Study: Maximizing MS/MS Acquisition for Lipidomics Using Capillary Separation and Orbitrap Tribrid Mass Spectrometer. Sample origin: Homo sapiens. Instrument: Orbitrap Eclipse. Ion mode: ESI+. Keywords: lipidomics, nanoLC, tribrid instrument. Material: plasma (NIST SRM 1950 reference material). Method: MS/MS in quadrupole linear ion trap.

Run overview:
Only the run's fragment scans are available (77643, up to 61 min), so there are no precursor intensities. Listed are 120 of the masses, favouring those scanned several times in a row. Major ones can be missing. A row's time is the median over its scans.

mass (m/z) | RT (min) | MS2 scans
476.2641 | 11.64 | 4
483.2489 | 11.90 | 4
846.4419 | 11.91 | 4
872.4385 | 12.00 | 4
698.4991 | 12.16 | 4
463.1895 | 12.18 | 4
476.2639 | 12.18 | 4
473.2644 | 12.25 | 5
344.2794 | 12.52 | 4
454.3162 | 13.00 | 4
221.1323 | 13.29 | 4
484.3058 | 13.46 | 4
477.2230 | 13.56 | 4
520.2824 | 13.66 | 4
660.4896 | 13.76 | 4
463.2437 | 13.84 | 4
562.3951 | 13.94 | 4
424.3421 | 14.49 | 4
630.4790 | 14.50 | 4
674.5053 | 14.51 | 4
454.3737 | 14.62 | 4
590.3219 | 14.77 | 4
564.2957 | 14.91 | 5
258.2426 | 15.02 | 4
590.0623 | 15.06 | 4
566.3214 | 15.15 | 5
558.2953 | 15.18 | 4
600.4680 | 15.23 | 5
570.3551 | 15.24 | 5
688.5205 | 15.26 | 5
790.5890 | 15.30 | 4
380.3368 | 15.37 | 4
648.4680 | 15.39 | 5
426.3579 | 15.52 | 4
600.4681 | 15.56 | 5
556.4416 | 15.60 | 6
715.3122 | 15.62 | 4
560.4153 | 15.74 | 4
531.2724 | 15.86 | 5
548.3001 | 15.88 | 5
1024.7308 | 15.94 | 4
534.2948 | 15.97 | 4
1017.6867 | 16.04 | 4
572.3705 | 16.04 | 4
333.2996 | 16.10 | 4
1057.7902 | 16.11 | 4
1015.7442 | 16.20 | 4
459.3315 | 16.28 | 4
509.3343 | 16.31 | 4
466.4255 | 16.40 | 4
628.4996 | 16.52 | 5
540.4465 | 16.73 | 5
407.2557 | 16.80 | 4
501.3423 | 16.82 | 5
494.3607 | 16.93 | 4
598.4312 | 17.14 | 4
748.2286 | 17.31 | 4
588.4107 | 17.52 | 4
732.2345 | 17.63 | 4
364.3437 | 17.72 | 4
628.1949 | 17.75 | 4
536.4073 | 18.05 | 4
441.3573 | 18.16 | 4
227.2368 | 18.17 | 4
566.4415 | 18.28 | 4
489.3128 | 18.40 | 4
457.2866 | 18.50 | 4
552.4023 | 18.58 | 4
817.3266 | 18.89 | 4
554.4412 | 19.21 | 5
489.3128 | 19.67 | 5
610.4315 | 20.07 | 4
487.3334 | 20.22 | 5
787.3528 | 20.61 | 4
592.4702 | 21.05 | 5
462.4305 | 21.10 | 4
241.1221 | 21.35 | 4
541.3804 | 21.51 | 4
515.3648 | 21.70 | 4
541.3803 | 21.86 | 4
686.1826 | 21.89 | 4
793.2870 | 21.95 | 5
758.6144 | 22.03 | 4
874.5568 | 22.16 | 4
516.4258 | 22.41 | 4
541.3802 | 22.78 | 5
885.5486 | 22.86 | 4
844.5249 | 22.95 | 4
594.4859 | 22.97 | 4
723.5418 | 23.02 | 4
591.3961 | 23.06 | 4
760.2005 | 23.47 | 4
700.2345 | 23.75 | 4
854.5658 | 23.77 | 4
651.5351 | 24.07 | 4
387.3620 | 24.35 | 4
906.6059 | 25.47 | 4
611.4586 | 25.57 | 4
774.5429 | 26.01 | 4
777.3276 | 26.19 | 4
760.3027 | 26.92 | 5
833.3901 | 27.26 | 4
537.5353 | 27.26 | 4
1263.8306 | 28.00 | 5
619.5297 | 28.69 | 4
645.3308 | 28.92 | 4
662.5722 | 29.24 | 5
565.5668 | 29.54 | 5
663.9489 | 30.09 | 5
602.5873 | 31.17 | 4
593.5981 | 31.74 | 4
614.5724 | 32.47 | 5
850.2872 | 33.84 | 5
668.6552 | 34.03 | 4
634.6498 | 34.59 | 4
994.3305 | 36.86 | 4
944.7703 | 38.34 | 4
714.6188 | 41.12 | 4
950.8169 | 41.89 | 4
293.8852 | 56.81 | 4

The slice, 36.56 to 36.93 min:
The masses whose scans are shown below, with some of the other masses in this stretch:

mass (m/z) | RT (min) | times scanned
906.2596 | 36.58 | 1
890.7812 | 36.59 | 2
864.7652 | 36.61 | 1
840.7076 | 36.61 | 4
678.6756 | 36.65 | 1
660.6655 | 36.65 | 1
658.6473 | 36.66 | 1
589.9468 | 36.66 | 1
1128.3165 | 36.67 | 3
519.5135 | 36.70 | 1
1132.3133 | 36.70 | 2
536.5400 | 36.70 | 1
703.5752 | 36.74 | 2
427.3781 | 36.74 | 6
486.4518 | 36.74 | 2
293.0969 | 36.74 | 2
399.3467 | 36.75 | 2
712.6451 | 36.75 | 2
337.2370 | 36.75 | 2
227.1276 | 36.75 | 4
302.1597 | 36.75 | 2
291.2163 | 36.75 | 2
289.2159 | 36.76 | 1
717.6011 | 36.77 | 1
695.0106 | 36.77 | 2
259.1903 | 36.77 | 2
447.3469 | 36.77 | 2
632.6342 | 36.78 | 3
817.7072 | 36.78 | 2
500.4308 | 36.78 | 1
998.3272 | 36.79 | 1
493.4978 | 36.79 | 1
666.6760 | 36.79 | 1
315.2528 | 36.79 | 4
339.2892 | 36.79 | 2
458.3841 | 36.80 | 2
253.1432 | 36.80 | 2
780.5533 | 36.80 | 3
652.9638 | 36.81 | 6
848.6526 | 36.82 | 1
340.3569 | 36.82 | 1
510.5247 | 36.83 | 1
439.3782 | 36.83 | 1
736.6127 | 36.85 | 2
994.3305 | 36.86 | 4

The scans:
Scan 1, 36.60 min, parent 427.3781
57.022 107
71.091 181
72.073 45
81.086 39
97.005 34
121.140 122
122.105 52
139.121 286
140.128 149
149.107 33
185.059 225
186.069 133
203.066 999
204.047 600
Composition C26H51O4+; not identified further. This scan alone may not settle the call. Some main peaks are unassigned, so the spectrum may be mixed.

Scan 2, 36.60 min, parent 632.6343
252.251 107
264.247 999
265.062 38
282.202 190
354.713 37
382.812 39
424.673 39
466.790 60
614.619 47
Composition C42H82NO2+; not identified further. This scan alone may not settle the call.

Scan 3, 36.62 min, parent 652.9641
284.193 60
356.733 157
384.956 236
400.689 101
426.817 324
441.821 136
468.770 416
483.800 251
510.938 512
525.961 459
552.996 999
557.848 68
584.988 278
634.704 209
Reads as inorganic or metal-containing ion. Estimated probability 0.65.

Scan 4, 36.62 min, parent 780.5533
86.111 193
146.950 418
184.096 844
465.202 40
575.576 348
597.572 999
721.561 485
Probably PC 34:2, C42H80NO8P, as [M+Na]+. This ion alone may not settle the call. Estimated probability 0.77.
Fragment ions:
- 184.096 C9H14NO3+
- 575.576 C39H75O2+

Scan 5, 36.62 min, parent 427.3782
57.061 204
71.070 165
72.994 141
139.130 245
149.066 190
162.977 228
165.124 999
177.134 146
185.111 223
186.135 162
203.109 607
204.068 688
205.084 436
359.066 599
Tentative composition C26H51O4+. This scan alone may not settle the call. Some main peaks are unassigned, so the spectrum may be mixed.

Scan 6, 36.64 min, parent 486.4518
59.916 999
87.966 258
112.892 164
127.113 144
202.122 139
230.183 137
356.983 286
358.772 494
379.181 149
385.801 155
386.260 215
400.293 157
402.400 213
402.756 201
Tentative composition C29H60NO4+. Some main peaks are unassigned, so the spectrum may be mixed.

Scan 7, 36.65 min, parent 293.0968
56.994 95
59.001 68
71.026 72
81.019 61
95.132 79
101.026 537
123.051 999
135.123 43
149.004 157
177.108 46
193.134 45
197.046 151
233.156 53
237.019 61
Tentative composition C19H14FO2+. This scan alone may not settle the call. Some main peaks are unassigned, so the spectrum may be mixed.

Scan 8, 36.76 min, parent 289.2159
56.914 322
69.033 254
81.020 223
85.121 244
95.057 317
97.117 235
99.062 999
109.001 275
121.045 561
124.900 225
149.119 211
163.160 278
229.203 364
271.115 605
Not annotated.

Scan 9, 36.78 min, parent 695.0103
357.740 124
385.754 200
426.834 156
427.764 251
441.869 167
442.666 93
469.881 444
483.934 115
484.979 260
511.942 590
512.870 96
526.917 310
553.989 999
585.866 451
Reads as inorganic or metal-containing ion. Estimated probability 0.65.

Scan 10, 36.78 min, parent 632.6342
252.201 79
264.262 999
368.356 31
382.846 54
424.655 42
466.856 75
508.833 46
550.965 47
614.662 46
Tentative composition C42H82NO2+. Some main peaks are unassigned, so the spectrum may be mixed.

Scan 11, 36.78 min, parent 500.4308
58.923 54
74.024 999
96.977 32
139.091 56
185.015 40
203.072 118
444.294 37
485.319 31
Tentative composition C29H58NO5+. Estimated probability 0.54.
Fragment ions:
- 74.024 C2H4NO2+

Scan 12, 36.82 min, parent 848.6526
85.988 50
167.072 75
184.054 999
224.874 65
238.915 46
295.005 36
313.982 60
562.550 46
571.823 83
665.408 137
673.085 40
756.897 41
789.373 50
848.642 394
Tentative composition C50H91NO7P+. This scan alone may not settle the call. Some main peaks are unassigned, so the spectrum may be mixed.

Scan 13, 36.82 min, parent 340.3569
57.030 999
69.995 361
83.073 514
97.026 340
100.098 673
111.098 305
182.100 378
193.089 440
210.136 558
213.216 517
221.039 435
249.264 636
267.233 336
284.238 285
Unassigned.

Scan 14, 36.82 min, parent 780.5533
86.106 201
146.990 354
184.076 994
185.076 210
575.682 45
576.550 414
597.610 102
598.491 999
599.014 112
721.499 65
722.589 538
Composition C44H79NO8P+; not identified further.

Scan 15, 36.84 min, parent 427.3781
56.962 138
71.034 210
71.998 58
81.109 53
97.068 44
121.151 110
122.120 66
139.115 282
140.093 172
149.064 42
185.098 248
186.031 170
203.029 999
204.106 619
Composition C26H51O4+; not identified further. This scan alone may not settle the call. Some main peaks are unassigned, so the spectrum may be mixed.

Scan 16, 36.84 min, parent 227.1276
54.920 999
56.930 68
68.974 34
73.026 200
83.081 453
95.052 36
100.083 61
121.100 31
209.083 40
Composition C12H19O4+; not identified further. This scan alone may not settle the call. Some main peaks are unassigned, so the spectrum may be mixed.

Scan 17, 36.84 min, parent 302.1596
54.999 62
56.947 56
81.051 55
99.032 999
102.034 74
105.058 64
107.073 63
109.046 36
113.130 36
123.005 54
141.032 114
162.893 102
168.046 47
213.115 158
Composition C14H24NO6+; not identified further. This scan alone may not settle the call. Estimated probability 0.96.
Fragment ions:
- 213.115 C14H15NO+•

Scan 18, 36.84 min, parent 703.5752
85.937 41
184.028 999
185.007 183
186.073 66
Tentative composition C39H80N2O6P+. Estimated probability 0.85.
Fragment ions:
- 184.028 C8H9O3P+•

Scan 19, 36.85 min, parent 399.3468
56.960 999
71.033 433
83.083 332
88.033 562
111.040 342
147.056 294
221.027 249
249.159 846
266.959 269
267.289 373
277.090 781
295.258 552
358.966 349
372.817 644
Tentative composition C24H47O4+. Some main peaks are unassigned, so the spectrum may be mixed.

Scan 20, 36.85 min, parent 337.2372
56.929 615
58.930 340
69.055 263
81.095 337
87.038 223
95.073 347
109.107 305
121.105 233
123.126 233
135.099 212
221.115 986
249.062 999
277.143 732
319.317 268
Tentative composition C20H33O4+. Some main peaks are unassigned, so the spectrum may be mixed.

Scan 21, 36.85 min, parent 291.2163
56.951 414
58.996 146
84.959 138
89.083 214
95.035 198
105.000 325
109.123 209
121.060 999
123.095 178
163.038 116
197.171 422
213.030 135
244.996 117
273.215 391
No annotation.

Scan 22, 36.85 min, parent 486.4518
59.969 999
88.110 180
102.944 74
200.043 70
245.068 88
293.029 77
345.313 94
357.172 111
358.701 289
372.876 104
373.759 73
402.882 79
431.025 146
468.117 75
Tentative composition C29H60NO4+. Some main peaks are unassigned, so the spectrum may be mixed.

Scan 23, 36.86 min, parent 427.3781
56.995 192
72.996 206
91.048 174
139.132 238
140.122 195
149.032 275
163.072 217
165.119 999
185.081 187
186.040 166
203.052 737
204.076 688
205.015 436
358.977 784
Tentative composition C26H51O4+. This scan alone may not settle the call. Some main peaks are unassigned, so the spectrum may be mixed.

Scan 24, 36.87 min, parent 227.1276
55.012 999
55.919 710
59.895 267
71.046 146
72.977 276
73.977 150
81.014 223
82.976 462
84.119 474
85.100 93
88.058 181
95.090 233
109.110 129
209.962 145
Composition C12H19O4+; not identified further. This scan alone may not settle the call. Some main peaks are unassigned, so the spectrum may be mixed.

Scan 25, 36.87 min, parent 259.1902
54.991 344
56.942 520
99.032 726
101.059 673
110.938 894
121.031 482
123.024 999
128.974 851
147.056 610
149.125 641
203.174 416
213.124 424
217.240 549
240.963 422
No confident match or formula.

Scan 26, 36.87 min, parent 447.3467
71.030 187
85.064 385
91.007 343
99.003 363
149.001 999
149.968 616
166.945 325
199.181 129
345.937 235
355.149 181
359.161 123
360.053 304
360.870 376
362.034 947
Tentative composition C28H47O4+. Some main peaks are unassigned, so the spectrum may be mixed.

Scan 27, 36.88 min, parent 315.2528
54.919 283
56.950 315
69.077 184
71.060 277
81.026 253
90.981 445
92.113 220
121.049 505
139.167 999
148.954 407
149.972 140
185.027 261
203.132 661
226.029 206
Tentative composition C18H35O4+. Some main peaks are unassigned, so the spectrum may be mixed.

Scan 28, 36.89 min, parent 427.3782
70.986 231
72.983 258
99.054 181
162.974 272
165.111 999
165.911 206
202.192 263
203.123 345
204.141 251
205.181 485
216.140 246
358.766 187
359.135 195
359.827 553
Tentative composition C26H51O4+. Some main peaks are unassigned, so the spectrum may be mixed.

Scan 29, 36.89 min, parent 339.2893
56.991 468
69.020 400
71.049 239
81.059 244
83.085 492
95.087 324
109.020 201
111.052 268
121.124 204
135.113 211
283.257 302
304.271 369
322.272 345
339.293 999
No confident match or formula.

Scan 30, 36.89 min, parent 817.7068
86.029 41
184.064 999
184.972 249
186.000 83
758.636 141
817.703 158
Tentative composition C47H96N2O6P+. The selected precursor is its M+2 isotope peak. Estimated probability 0.53.

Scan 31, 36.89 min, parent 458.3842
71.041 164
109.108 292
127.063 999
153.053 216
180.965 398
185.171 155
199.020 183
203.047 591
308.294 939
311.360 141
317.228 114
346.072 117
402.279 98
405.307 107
Tentative composition C26H52NO5+.

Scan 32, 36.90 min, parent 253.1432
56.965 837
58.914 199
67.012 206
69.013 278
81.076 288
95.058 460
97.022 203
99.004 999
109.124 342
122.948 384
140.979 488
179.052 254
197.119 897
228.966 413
No confident match or formula.

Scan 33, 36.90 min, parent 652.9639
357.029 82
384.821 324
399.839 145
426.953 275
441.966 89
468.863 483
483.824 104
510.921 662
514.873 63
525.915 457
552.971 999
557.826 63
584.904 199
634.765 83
Reads as inorganic or metal-containing ion. Estimated probability 0.65.

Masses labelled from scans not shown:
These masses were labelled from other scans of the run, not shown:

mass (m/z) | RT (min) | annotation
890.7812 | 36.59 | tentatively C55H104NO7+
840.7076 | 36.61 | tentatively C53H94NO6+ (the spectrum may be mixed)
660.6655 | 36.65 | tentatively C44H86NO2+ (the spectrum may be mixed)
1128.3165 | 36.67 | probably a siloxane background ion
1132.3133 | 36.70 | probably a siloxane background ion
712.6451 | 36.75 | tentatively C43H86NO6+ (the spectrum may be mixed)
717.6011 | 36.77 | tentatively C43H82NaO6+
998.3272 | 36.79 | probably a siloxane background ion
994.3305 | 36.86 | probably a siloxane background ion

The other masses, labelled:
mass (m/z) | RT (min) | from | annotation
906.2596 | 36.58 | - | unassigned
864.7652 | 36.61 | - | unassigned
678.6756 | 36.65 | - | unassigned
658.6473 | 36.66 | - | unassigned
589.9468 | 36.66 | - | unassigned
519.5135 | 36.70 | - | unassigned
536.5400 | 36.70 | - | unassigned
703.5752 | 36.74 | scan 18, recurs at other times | tentatively C39H80N2O6P+ (perhaps background, or a peak's tail)
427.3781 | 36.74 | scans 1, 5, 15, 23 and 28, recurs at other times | probably C26H51O4+ (the spectrum may be mixed) (perhaps background, or a peak's tail)
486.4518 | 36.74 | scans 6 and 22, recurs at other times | tentatively C29H60NO4+ (the spectrum may be mixed) (perhaps background, or a peak's tail)
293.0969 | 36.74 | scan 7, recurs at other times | tentatively C19H14FO2+ (the spectrum may be mixed) (perhaps background, or a peak's tail)
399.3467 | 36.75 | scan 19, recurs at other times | tentatively C24H47O4+ (the spectrum may be mixed) (perhaps background, or a peak's tail)
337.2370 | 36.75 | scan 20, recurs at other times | tentatively C20H33O4+ (the spectrum may be mixed) (perhaps background, or a peak's tail)
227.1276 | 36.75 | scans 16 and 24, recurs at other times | probably C12H19O4+ (the spectrum may be mixed) (perhaps background, or a peak's tail)
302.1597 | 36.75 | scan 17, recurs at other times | probably C14H24NO6+ (perhaps background, or a peak's tail)
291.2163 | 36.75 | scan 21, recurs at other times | unassigned (perhaps background, or a peak's tail)
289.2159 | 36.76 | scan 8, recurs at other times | unassigned (perhaps background, or a peak's tail)
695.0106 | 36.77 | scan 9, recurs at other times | probably an inorganic or metal-containing ion (perhaps background, or a peak's tail)
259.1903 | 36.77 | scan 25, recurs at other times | unassigned (perhaps background, or a peak's tail)
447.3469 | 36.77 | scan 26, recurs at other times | tentatively C28H47O4+ (the spectrum may be mixed) (perhaps background, or a peak's tail)
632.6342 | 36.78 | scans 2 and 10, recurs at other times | probably C42H82NO2+ (perhaps background, or a peak's tail)
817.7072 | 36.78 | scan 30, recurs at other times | perhaps an isotope peak of C47H96N2O6P+ (perhaps background, or a peak's tail)
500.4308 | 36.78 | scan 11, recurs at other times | tentatively C29H58NO5+ (perhaps background, or a peak's tail)
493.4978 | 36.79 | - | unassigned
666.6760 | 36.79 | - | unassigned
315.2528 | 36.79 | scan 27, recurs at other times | tentatively C18H35O4+ (the spectrum may be mixed) (perhaps background, or a peak's tail)
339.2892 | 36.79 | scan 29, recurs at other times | unassigned (perhaps background, or a peak's tail)
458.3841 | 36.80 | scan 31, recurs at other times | tentatively C26H52NO5+ (perhaps background, or a peak's tail)
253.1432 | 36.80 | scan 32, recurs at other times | unassigned (perhaps background, or a peak's tail)
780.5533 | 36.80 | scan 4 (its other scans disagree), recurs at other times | likely PC 34:2, C42H80NO8P [M+Na]+ (perhaps background, or a peak's tail)
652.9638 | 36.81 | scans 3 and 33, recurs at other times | probably an inorganic or metal-containing ion (perhaps background, or a peak's tail)
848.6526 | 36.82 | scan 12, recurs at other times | tentatively C50H91NO7P+ (the spectrum may be mixed) (perhaps background, or a peak's tail)
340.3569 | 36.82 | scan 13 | unassigned
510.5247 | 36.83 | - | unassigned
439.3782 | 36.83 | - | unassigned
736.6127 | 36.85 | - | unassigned